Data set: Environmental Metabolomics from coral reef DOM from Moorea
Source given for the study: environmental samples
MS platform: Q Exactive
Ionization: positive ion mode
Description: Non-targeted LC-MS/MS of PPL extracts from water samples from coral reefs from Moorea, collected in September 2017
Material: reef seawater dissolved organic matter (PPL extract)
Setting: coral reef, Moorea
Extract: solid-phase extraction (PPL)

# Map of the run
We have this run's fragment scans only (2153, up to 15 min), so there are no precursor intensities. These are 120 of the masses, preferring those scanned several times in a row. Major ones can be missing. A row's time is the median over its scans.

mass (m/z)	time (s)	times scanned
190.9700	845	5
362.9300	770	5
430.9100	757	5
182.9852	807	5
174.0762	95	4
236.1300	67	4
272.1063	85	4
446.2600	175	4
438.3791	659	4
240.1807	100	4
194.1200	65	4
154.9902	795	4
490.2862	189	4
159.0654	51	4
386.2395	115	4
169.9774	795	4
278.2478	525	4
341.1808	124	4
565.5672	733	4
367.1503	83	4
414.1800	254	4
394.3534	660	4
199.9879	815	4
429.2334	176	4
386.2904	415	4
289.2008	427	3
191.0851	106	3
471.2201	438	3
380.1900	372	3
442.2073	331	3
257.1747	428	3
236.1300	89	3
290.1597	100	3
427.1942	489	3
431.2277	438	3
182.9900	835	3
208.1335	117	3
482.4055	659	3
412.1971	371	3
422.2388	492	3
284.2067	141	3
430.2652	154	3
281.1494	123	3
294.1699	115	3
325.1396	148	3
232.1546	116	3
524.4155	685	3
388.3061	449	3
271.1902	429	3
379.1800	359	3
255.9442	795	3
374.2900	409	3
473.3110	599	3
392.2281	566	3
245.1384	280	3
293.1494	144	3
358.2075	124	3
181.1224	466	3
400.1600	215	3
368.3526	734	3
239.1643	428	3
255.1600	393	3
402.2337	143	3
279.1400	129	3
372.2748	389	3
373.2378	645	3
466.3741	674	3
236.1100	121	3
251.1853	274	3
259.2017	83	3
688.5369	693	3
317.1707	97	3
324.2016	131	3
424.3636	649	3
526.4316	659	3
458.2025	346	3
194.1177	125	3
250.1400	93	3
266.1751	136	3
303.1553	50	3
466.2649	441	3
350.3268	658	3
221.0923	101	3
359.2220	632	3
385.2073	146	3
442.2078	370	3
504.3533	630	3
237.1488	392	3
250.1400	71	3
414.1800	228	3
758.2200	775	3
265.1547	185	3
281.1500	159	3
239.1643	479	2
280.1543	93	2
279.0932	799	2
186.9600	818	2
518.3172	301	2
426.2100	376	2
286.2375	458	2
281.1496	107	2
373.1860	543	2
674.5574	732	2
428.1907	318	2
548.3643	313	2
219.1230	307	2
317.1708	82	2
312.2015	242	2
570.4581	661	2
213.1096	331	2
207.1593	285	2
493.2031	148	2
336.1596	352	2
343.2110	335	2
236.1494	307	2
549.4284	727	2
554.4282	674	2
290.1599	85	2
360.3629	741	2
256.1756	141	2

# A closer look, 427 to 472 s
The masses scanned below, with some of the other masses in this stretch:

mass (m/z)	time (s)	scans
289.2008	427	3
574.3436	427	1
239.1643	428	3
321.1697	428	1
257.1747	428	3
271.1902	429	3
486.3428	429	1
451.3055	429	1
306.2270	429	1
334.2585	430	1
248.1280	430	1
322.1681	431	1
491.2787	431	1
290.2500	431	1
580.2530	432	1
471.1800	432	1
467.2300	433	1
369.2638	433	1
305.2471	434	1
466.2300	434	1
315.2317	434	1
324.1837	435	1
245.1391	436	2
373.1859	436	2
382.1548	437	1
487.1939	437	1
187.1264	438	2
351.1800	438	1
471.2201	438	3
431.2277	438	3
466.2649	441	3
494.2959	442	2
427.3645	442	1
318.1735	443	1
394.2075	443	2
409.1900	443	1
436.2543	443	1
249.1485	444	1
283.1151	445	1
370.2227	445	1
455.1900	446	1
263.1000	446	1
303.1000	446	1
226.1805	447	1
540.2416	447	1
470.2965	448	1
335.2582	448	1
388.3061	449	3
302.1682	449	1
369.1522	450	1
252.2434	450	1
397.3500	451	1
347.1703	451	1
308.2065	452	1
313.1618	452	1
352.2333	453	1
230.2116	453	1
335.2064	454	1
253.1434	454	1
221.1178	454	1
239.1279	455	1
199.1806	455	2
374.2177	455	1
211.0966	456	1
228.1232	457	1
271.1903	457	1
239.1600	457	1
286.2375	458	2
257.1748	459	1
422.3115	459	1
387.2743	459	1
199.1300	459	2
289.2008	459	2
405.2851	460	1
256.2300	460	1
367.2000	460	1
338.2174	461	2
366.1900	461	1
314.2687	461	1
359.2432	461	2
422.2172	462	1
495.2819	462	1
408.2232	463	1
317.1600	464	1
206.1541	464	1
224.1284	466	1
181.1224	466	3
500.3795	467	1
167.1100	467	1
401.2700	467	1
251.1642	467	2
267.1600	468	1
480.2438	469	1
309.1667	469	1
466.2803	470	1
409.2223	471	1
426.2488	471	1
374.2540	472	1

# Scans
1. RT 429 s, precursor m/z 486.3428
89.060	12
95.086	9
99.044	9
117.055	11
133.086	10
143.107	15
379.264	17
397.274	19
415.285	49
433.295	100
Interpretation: Likely formula C26H44O7 ([M+NH4]+, ion C26H48NO7+).
Candidates for C26H44O7 [M+NH4]+, with the chance of each:
- CC(CCC(=O)O)C1CCC2C3C(O)CC4CC(O)CC(C(O)CO)C4(C)C3CC(O)C12C (10%)
- CC(CCC(O)C(O)C(=O)O)C1CCC2C3C(O)CC4CC(O)CCC4(C)C3CC(O)C12C (in silico) (3%)
- none of these (87%)
Fragment ions:
- 95.086 = C7H11+
- 99.044 = C5H7O2+
- 117.055 = C5H9O3+
- 143.107 = C8H15O2+
- 397.274 = C26H37O3+
- 415.285 = C26H39O4+
- 433.295 = C26H41O5+ (2 H2O + NH3 lost)

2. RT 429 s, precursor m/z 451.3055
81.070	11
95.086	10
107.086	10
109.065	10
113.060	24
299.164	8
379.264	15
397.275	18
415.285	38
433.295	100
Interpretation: Tentative composition C26H43O6+.
Fragment ions:
- 81.070 = C6H9+
- 95.086 = C7H11+
- 107.086 = C8H11+
- 109.065 = C7H9O+
- 113.060 = C6H9O2+
- 379.264 = C26H35O2+
- 397.275 = C26H37O3+ (3 H2O lost)
- 415.285 = C26H39O4+ (2 H2O lost)
- 433.295 = C26H41O5+ (H2O lost)

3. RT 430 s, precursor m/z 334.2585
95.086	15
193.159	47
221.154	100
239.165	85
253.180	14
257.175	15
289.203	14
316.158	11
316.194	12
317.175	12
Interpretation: Likely formula C17H32O5 ([M+NH4]+, ion C17H36NO5+).
Fragment ions:
- 95.086 = C7H11+
- 221.154 = C14H21O2+
- 239.165 = C14H23O3+
- 253.180 = C15H25O3+
- 257.175 = C14H25O4+

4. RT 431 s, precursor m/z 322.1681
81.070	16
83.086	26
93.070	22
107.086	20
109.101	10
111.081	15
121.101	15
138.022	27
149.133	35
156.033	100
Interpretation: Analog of FA 11:1 amide of taurine; mass difference +30.0106, +CH2O. That gives C14H27NO5S ([M+H]+). The link is tentative.
Fragment ions:
- 81.070 = C6H9+
- 83.086 = C6H11+
- 93.070 = C7H9+
- 107.086 = C8H11+
- 109.101 = C8H13+
- 111.081 = C7H11O+
- 121.101 = C9H13+
- 138.022 = C3H8NO3S+ (C11H20O2 lost)
- 149.133 = C11H17+
- 156.033 = C3H10NO4S+ (C11H18O lost)

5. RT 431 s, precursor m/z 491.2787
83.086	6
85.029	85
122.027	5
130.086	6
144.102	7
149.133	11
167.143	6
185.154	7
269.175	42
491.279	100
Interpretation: Tentative composition C23H43N2O7S+.
Fragment ions:
- 83.086 = C6H11+
- 85.029 = C4H5O2+
- 122.027 = C3H8NO2S+
- 130.086 = C6H12NO2+
- 144.102 = C7H14NO2+
- 149.133 = C11H17+
- 167.143 = C11H19O+
- 185.154 = C11H21O2+
- 269.175 = C15H25O4+
- 491.279 = C23H43N2O7S+ precursor

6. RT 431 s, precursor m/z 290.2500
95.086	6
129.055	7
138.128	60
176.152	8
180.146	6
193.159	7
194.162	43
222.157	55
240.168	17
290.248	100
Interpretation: Not annotated.

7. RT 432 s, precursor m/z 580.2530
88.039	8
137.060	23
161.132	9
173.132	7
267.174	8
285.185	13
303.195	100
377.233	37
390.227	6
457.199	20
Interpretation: Tentative composition C25H43NO12P+.
Fragment ions:
- 88.039 = C3H6NO2+
- 137.060 = C8H9O2+
- 161.132 = C12H17+
- 173.132 = C13H17+
- 267.174 = C19H23O+
- 285.185 = C19H25O2+
- 303.195 = C19H27O3+
- 377.233 = C22H33O5+
- 390.227 = C22H32NO5+
- 457.199 = C22H34O8P+ (C3H9NO4 lost)

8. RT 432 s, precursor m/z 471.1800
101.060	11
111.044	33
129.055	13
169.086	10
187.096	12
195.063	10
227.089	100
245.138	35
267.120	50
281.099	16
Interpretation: Fragments with one fitting formula: 129.055 C6H9O3+, 111.044 C6H7O2+, 101.060 C5H9O2+.

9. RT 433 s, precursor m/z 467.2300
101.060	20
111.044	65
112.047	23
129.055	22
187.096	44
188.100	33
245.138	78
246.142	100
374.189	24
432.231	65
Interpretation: Fragments with one fitting formula: 129.055 C6H9O3+, 111.044 C6H7O2+, 101.060 C5H9O2+.

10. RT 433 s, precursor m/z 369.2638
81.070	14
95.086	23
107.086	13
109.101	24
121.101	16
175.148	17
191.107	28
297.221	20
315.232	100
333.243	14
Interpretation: Likely formula C21H36O5 ([M+H]+, ion C21H37O5+).
Fragment ions:
- 81.070 = C6H9+
- 95.086 = C7H11+
- 107.086 = C8H11+
- 109.101 = C8H13+
- 121.101 = C9H13+
- 175.148 = C13H19+ (C8H18O5 lost)
- 191.107 = C12H15O2+
- 297.221 = C21H29O+
- 315.232 = C21H31O2+ (3 H2O lost)
- 333.243 = C21H33O3+ (2 H2O lost)

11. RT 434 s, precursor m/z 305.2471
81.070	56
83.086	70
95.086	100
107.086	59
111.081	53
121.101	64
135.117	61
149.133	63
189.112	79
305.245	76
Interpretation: Fragments with one fitting formula: 149.133 C11H17+, 135.117 C10H15+, 121.101 C9H13+, 111.081 C7H11O+, 107.086 C8H11+, 95.086 C7H11+, 83.086 C6H11+, 81.070 C6H9+.

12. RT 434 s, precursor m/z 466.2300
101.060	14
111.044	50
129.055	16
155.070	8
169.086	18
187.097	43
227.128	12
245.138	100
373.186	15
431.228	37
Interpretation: Tentative composition C20H36NO11+.
Candidates for C20H32O11 [M+NH4]+, with the chance of each:
- CC(O)CC(=O)OC(C)CC(=O)OC(C)CC(=O)OC(C)CC(=O)OC(C)CC(=O)O (36%)
- none of these (64%)
Fragment ions:
- 101.060 = C5H9O2+
- 111.044 = C6H7O2+
- 129.055 = C6H9O3+
- 155.070 = C8H11O3+
- 169.086 = C9H13O3+
- 187.097 = C9H15O4+
- 227.128 = C12H19O4+
- 245.138 = C12H21O5+
- 373.186 = C18H29O8+ (C2H7NO3 lost)

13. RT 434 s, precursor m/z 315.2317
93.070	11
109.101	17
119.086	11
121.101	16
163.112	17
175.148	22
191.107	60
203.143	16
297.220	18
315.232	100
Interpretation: Ion formula C21H31O2+; adduct and structure open.
Fragment ions:
- 93.070 = C7H9+
- 109.101 = C8H13+
- 119.086 = C9H11+ (C12H20O2 lost)
- 121.101 = C9H13+ (C12H18O2 lost)
- 163.112 = C11H15O+ (C10H16O lost)
- 175.148 = C13H19+ (C8H12O2 lost)
- 191.107 = C12H15O2+ (C9H16 lost)
- 203.143 = C14H19O+ (C7H12O lost)
- 315.232 = C21H31O2+ precursor

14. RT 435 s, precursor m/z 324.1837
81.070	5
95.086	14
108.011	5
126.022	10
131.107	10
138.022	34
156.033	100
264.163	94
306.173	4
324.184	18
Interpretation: Tentative composition C14H30NO5S+.
Fragment ions:
- 81.070 = C6H9+
- 95.086 = C7H11+
- 108.011 = C2H6NO2S+
- 126.022 = C2H8NO3S+ (C12H22O2 lost)
- 131.107 = C7H15O2+ (C7H15NO3S lost)
- 138.022 = C3H8NO3S+ (C11H22O2 lost)
- 156.033 = C3H10NO4S+ (C11H20O lost)
- 264.163 = C12H26NO3S+ (C2H4O2 lost)
- 306.173 = C14H28NO4S+ (H2O lost)
- 324.184 = C14H30NO5S+ precursor

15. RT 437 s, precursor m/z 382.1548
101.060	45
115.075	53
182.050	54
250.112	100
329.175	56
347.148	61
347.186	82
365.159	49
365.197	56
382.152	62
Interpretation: Precursor loses C5H8O4 to 250.112. Fragments with one fitting formula: 115.075 C6H11O2+, 101.060 C5H9O2+.

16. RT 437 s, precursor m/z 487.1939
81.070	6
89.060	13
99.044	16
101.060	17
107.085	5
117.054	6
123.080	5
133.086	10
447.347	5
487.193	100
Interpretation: Tentative composition C21H36KO10+. This ion alone may not settle the call.
Fragment ions:
- 81.070 = C6H9+
- 89.060 = C4H9O2+
- 99.044 = C5H7O2+
- 101.060 = C5H9O2+
- 107.085 = C8H11+
- 117.054 = C5H9O3+
- 123.080 = C8H11O+
- 133.086 = C6H13O3+
- 487.193 = C21H36KO10+ precursor

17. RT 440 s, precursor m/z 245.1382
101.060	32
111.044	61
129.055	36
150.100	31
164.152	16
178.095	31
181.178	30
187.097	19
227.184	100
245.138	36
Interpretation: Ion formula C12H21O5+; adduct and structure open. This scan alone may not settle the call.
Fragment ions:
- 101.060 = C5H9O2+ (C7H12O3 lost)
- 111.044 = C6H7O2+ (C6H14O3 lost)
- 129.055 = C6H9O3+ (C6H12O2 lost)
- 187.097 = C9H15O4+ (C3H6O lost)
- 245.138 = C12H21O5+ precursor

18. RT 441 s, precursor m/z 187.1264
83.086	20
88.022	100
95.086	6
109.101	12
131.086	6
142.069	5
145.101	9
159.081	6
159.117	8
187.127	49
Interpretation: Tentatively 3-cyclohexyl-1,1-dimethylthiourea, CN(C)C(=S)NC1CCCCC1 (C9H18N2S, [M+H]+).
Candidates for C9H18N2S [M+H]+, with the chance of each:
- 3-cyclohexyl-1,1-dimethylthiourea, CN(C)C(=S)NC1CCCCC1 (52%)
- none of these (48%)
Fragment ions:
- 83.086 = C6H11+ (C3H8N2S lost)
- 88.022 = C3H6NS+ (C6H13N lost)
- 95.086 = C7H11+ (C2H8N2S lost)
- 109.101 = C8H13+ (CH6N2S lost)
- 142.069 = C7H12NS+ (C2H7N lost)
- 187.127 = C9H19N2S+ precursor

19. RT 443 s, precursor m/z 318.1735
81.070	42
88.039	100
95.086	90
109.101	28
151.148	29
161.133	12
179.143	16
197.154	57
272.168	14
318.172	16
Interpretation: Likely formula C15H27NO4S ([M+H]+, ion C15H28NO4S+).
Fragment ions:
- 81.070 = C6H9+
- 88.039 = C3H6NO2+
- 95.086 = C7H11+
- 109.101 = C8H13+
- 151.148 = C11H19+ (C4H9NO4S lost)
- 161.133 = C12H17+
- 179.143 = C12H19O+ (C3H9NO3S lost)
- 197.154 = C12H21O2+ (C3H7NO2S lost)
- 272.168 = C14H26NO2S+ (CH2O2 lost)
- 318.172 = C15H28NO4S+ precursor

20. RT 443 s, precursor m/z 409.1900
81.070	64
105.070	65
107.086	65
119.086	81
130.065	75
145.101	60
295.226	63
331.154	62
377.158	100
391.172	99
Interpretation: Likely calcium adduct ion: CaC17H36NO5Cl+. This scan alone may not settle the call.

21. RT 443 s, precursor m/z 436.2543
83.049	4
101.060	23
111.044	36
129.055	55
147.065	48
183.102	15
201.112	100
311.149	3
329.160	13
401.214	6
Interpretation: [M+NH4]+ of C20H34O9, probably (AA-BD)2 linear, O=C(O)CCCCC(=O)OCCCCOC(=O)CCCCC(=O)OCCCCO. Class: Hydroxy acids and derivatives.
Candidates for C20H34O9 [M+NH4]+, with the chance of each:
- (AA-BD)2 linear, O=C(O)CCCCC(=O)OCCCCOC(=O)CCCCC(=O)OCCCCO (82%)
- none of these (18%)
Fragment ions:
- 101.060 = C5H9O2+ (piece *CCCCC(=O)O)
- 111.044 = C6H7O2+
- 129.055 = C6H9O3+
- 147.065 = C6H11O4+ (piece *OC(=O)CCCCC(=O)O)
- 183.102 = C10H15O3+
- 201.112 = C10H17O4+

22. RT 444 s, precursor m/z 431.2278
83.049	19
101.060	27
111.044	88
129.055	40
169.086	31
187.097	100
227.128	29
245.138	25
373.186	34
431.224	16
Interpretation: Likely formula C21H34O9 ([M+H]+, ion C21H35O9+).
Fragment ions:
- 83.049 = C5H7O+
- 101.060 = C5H9O2+
- 111.044 = C6H7O2+
- 129.055 = C6H9O3+
- 169.086 = C9H13O3+
- 187.097 = C9H15O4+
- 227.128 = C12H19O4+
- 245.138 = C12H21O5+ (C9H14O4 lost)
- 373.186 = C18H29O8+ (C3H6O lost)
- 431.224 = C21H35O9+ precursor

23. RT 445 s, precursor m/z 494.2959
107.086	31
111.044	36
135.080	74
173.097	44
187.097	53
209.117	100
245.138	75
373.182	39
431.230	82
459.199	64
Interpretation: Likely formula C23H40O10 ([M+NH4]+, ion C23H44NO10+).
Fragment ions:
- 107.086 = C8H11+
- 111.044 = C6H7O2+
- 135.080 = C9H11O+
- 173.097 = C12H13O+
- 187.097 = C9H15O4+
- 209.117 = C12H17O3+
- 245.138 = C12H21O5+

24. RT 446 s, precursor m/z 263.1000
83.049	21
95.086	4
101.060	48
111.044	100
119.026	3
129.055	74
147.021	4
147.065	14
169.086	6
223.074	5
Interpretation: Fragments with one fitting formula: 169.086 C9H13O3+, 147.065 C6H11O4+, 129.055 C6H9O3+, 111.044 C6H7O2+, 101.060 C5H9O2+, 83.049 C5H7O+.

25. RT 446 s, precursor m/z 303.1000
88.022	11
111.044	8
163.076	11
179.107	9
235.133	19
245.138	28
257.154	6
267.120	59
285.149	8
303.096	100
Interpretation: Fragments with one fitting formula: 111.044 C6H7O2+.

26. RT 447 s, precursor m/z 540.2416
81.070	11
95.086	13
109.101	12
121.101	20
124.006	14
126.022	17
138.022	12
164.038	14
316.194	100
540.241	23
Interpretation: Ranked ion formulas (unconfirmed): C30H38NO6S+ 0.79. Top candidate: [M+H]+ of C30H37NO6S. Assuming C30H38NO6S+: assigned ions: 316.194 C16H30NO3S+, 164.038 C5H10NO3S+, 138.022 C3H8NO3S+, 126.022 C2H8NO3S+, 124.006 C2H6NO3S+, 121.101 C9H13+, 109.101 C8H13+, 95.086 C7H11+, 81.070 C6H9+.

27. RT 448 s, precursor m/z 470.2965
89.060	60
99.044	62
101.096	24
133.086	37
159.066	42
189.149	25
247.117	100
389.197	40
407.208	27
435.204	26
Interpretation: Tentative composition C21H44NO10+.
Fragment ions:
- 89.060 = C4H9O2+
- 99.044 = C5H7O2+
- 101.096 = C6H13O+
- 133.086 = C6H13O3+
- 159.066 = C7H11O4+
- 189.149 = C10H21O3+
- 247.117 = C11H19O6+

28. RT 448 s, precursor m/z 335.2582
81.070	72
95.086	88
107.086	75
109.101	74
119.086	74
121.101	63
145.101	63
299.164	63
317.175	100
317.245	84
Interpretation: Tentative composition C21H35O3+.
Fragment ions:
- 81.070 = C6H9+
- 95.086 = C7H11+
- 107.086 = C8H11+
- 109.101 = C8H13+
- 119.086 = C9H11+
- 121.101 = C9H13+
- 145.101 = C11H13+ (C10H22O3 lost)

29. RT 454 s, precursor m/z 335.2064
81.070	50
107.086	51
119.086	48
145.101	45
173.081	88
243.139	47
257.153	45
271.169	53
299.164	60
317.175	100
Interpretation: Tentative composition C16H31O7+. This ion alone may not settle the call.
Fragment ions:
- 81.070 = C6H9+
- 107.086 = C8H11+
- 119.086 = C9H11+
- 145.101 = C11H13+
- 173.081 = C8H13O4+ (C8H18O3 lost)

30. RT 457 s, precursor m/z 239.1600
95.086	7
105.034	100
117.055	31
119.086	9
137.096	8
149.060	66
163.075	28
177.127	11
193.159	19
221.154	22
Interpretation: Fragments with one fitting formula: 117.055 C5H9O3+.

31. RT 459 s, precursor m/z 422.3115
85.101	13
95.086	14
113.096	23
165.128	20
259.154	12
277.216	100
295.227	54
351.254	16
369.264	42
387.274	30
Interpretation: Tentatively the lipid MG 18:1;O3 (C21H40O7, [M+NH4]+).
Fragment ions:
- 85.101 = C6H13+
- 95.086 = C7H11+
- 113.096 = C7H13O+
- 165.128 = C11H17O+
- 277.216 = C18H29O2+
- 295.227 = C18H31O3+
- 351.254 = C21H35O4+
- 369.264 = C21H37O5+ (2 H2O + NH3 lost)
- 387.274 = C21H39O6+ (H2O + NH3 lost)

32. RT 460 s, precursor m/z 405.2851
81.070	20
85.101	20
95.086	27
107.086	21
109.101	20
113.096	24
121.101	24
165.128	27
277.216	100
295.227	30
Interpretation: Appears at about the same time as scan 31, and together they fit one molecule, C21H40O7, as [M+NH4]+ there and [M+H]+ here. The ion is then C21H41O7+.
Fragment ions:
- 81.070 = C6H9+
- 85.101 = C6H13+
- 95.086 = C7H11+
- 107.086 = C8H11+
- 109.101 = C8H13+
- 113.096 = C7H13O+
- 121.101 = C9H13+
- 165.128 = C11H17O+
- 277.216 = C18H29O2+
- 295.227 = C18H31O3+

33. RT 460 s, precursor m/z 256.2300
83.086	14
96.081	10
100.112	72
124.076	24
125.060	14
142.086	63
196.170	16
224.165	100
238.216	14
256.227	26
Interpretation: Unassigned.

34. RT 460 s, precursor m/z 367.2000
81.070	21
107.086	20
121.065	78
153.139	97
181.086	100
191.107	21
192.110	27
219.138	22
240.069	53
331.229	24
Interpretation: Fragments with one fitting formula: 153.139 C9H17N2+, 121.065 C8H9O+, 107.086 C8H11+, 81.070 C6H9+.

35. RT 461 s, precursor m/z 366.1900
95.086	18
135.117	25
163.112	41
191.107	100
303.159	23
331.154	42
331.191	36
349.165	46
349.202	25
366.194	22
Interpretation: Likely formula C19H24O6 ([M+NH4]+, ion C19H28NO6+).
Fragment ions:
- 95.086 = C7H11+
- 135.117 = C10H15+
- 163.112 = C11H15O+
- 191.107 = C12H15O2+ (C7H13NO4 lost)
- 303.159 = C18H23O4+ (CH5NO2 lost)
- 331.154 = C19H23O5+ (H2O + NH3 lost)
- 349.165 = C19H25O6+ (NH3 lost)
- 366.194 = C19H28NO6+ precursor

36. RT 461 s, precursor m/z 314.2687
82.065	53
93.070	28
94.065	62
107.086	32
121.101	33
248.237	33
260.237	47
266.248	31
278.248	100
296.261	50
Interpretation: Tentatively the lipid SPB 18:2;O3 (C18H35NO3, [M+H]+).
Fragment ions:
- 82.065 = C5H8N+
- 93.070 = C7H9+
- 94.065 = C6H8N+
- 107.086 = C8H11+
- 121.101 = C9H13+
- 248.237 = C17H30N+
- 260.237 = C18H30N+ (3 H2O lost)
- 266.248 = C17H32NO+ (CH4O2 lost)
- 278.248 = C18H32NO+ (2 H2O lost)

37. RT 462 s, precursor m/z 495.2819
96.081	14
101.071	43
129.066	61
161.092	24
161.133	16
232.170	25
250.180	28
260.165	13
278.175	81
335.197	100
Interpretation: Ranked ion formulas (unconfirmed): C24H39N4O7+ 0.67. Top candidate: [M+H]+ of C24H38N4O7. Assuming C24H39N4O7+: fragments: 335.197 C18H27N2O4+, 278.175 C16H24NO3+, 260.165 C16H22NO2+, 250.180 C15H24NO2+, 232.170 C15H22NO+, 161.133 C12H17+, 161.092 C6H13N2O3+, 129.066 C5H9N2O2+, 101.071 C4H9N2O+, 96.081 C6H10N+.

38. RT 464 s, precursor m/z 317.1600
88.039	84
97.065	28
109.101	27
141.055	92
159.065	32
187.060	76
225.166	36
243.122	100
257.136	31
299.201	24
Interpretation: Tentative composition C15H25O7+.
Fragment ions:
- 97.065 = C6H9O+
- 109.101 = C8H13+
- 141.055 = C7H9O3+ (C8H16O4 lost)
- 159.065 = C7H11O4+ (C8H14O3 lost)
- 187.060 = C8H11O5+ (C7H14O2 lost)
- 243.122 = C12H19O5+ (C3H6O2 lost)

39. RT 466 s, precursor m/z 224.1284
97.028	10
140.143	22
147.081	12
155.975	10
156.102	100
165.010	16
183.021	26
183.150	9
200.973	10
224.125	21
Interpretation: Tentative composition C12H18NO3+.
Fragment ions:
- 97.028 = C5H5O2+ (C7H13NO lost)
- 140.143 = C9H18N+ (C3O3 lost)
- 147.081 = C10H11O+ (C2H7NO2 lost)
- 156.102 = C8H14NO2+ (C4H4O lost)

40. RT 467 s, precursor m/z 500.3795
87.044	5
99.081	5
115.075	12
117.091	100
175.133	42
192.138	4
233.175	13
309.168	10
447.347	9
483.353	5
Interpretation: [M+NH4]+ of C24H50O9, probably PPG (8), CC(O)COC(C)COC(C)COC(C)COC(C)COC(C)COC(C)COC(C)CO.
Candidates for C24H50O9 [M+NH4]+, with the chance of each:
- PPG (8), CC(O)COC(C)COC(C)COC(C)COC(C)COC(C)COC(C)COC(C)CO (75%)
- OCCCOCCCOCCCOCCCOCCCOCCCOCCCOCCCO (5%)
- CC(O)COC(C)COC(C)COC(C)COCC(C)OCC(C)OCC(C)OCC(C)O (4%)
- none of these (16%)
Fragment ions:
- 87.044 = C4H7O2+
- 99.081 = C6H11O+
- 115.075 = C6H11O2+
- 117.091 = C6H13O2+
- 175.133 = C9H19O3+
- 192.138 = C12H18NO+
- 233.175 = C12H25O4+
- 483.353 = C24H51O9+ (NH3 lost)

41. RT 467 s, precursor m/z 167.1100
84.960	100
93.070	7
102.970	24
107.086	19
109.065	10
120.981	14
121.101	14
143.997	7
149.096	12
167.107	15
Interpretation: Unknown.

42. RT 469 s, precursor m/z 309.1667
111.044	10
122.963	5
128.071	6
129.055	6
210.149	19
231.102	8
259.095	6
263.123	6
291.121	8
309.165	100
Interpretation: Fragments with one fitting formula: 129.055 C6H9O3+, 128.071 C6H10NO2+, 111.044 C6H7O2+.

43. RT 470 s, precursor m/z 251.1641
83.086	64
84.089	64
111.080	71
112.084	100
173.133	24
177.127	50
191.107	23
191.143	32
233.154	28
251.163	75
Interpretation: Likely formula C15H22O3 ([M+H]+, ion C15H23O3+).
Fragment ions:
- 83.086 = C6H11+ (C9H12O3 lost)
- 111.080 = C7H11O+ (C8H12O2 lost)
- 173.133 = C13H17+ (C2H6O3 lost)
- 177.127 = C12H17O+ (C3H6O2 lost)
- 191.107 = C12H15O2+ (C3H8O lost)
- 191.143 = C13H19O+ (C2H4O2 lost)
- 233.154 = C15H21O2+ (H2O lost)
- 251.163 = C15H23O3+ precursor

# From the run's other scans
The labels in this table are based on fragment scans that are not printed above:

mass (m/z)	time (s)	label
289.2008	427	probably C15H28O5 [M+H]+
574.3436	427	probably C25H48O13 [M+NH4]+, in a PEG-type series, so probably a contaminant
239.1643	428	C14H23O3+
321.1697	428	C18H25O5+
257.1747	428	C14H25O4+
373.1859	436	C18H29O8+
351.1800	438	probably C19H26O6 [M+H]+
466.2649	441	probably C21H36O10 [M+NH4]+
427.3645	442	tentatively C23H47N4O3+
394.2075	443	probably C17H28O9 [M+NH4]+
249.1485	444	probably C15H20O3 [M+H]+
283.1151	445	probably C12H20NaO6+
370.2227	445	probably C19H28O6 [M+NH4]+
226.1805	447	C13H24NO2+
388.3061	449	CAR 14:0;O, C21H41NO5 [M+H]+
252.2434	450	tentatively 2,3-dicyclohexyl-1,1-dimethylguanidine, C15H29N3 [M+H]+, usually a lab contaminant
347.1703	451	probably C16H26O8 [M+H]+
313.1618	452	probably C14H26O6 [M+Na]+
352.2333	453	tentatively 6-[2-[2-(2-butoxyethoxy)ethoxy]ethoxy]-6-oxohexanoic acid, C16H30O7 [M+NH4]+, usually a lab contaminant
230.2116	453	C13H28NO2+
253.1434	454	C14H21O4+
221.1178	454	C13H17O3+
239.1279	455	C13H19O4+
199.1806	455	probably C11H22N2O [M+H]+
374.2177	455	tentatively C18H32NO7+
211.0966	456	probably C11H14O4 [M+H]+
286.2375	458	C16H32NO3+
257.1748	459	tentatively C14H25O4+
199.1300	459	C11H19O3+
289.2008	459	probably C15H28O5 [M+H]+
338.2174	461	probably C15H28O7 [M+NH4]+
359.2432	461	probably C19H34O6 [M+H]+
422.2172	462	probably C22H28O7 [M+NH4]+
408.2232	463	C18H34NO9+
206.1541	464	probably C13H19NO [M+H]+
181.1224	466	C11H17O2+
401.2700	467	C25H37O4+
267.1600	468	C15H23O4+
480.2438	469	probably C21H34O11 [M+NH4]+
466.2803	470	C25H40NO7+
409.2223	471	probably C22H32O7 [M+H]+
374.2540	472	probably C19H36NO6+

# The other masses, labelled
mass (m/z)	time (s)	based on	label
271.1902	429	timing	probably [M+H-H2O]+ of the molecule that gives 289.2008 (C15H28O5)
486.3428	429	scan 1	probably C26H44O7 [M+NH4]+
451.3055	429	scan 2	tentatively C26H43O6+
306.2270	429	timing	probably [M+NH4]+ of the molecule that gives 289.2008 (C15H28O5)
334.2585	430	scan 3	probably C17H32O5 [M+NH4]+
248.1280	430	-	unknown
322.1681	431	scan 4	probably C14H27NO5S [M+H]+
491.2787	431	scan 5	tentatively C23H43N2O7S+
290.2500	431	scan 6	unknown
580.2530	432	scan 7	tentatively C25H43NO12P+
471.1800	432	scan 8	unknown
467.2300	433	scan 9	unknown
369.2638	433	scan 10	probably C21H36O5 [M+H]+
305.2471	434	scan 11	unknown
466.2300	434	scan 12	tentatively C20H36NO11+
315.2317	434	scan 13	C21H31O2+
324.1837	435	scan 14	tentatively C14H30NO5S+
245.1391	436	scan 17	probably C12H21O5+
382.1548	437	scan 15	unknown
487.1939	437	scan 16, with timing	probably [M+K]+ of the molecule that gives 466.2649 (C21H36O10)
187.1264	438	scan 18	tentatively 3-cyclohexyl-1,1-dimethylthiourea, C9H18N2S [M+H]+
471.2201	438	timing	probably [M+Na]+ of the molecule that gives 466.2649 (C21H36O10)
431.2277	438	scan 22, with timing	probably [M+H-H2O]+ of the molecule that gives 466.2649 (C21H36O10)
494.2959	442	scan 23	probably C23H40O10 [M+NH4]+
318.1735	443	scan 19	probably C15H27NO4S [M+H]+
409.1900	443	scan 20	probably a calcium adduct ion
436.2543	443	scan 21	likely (AA-BD)2 linear, C20H34O9 [M+NH4]+, usually a lab contaminant
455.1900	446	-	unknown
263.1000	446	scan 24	unknown
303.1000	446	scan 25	unknown
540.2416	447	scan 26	unknown
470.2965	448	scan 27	tentatively C21H44NO10+
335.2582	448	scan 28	tentatively C21H35O3+
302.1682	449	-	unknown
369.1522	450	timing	probably [M+Na]+ of the molecule that gives 347.1703 (C16H26O8)
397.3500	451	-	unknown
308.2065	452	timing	probably [M+NH4]+ of the molecule that gives 313.1618 (C14H26O6)
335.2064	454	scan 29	tentatively C16H31O7+
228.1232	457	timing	probably [M+NH4]+ of the molecule that gives 211.0966 (C11H14O4)
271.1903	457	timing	probably [M+H-H2O]+ of the molecule that gives 289.2008 (C15H28O5)
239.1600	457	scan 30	unknown
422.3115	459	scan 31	tentatively MG 18:1;O3, C21H40O7 [M+NH4]+
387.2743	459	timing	probably [M+H-H2O]+ of the molecule that gives 422.3115 (tentatively MG 18:1;O3)
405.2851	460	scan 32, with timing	probably [M+H]+ of the molecule that gives 422.3115 (tentatively MG 18:1;O3)
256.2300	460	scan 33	unknown
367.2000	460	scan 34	unknown
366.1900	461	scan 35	probably C19H24O6 [M+NH4]+
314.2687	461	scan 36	tentatively SPB 18:2;O3, C18H35NO3 [M+H]+
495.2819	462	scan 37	unknown
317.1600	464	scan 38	tentatively C15H25O7+
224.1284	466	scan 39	tentatively C12H18NO3+
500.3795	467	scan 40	likely PPG (8), C24H50O9 [M+NH4]+, usually a lab contaminant
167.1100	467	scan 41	unknown
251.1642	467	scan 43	probably C15H22O3 [M+H]+
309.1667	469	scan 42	unknown
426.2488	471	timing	probably [M+NH4]+ of the molecule that gives 409.2223 (C22H32O7)

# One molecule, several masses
- At 427 s, 3 masses probably come from one molecule, C15H28O5: 289.2008 [M+H]+, 306.2270 [M+NH4]+ and 271.1902 [M+H-H2O]+.
- At 441 s, 4 masses probably come from one molecule, C21H36O10: 466.2649 [M+NH4]+, 471.2201 [M+Na]+, 487.1939 [M+K]+ and 431.2277 [M+H-H2O]+.
- At 451 s, 2 masses probably come from one molecule, C16H26O8: 347.1703 [M+H]+ and 369.1522 [M+Na]+.
- At 452 s, 2 masses probably come from one molecule, C14H26O6: 313.1618 [M+Na]+ and 308.2065 [M+NH4]+.
- At 456 s, 2 masses probably come from one molecule, C11H14O4: 211.0966 [M+H]+ and 228.1232 [M+NH4]+.
- At 459 s, 3 masses probably come from one molecule, tentatively MG 18:1;O3 (C21H40O7): 422.3115 [M+NH4]+, 405.2851 [M+H]+ and 387.2743 [M+H-H2O]+.
- At 459 s, 2 masses probably come from one molecule, C15H28O5: 289.2008 [M+H]+ and 271.1903 [M+H-H2O]+.
- At 471 s, 2 masses probably come from one molecule, C22H32O7: 409.2223 [M+H]+ and 426.2488 [M+NH4]+.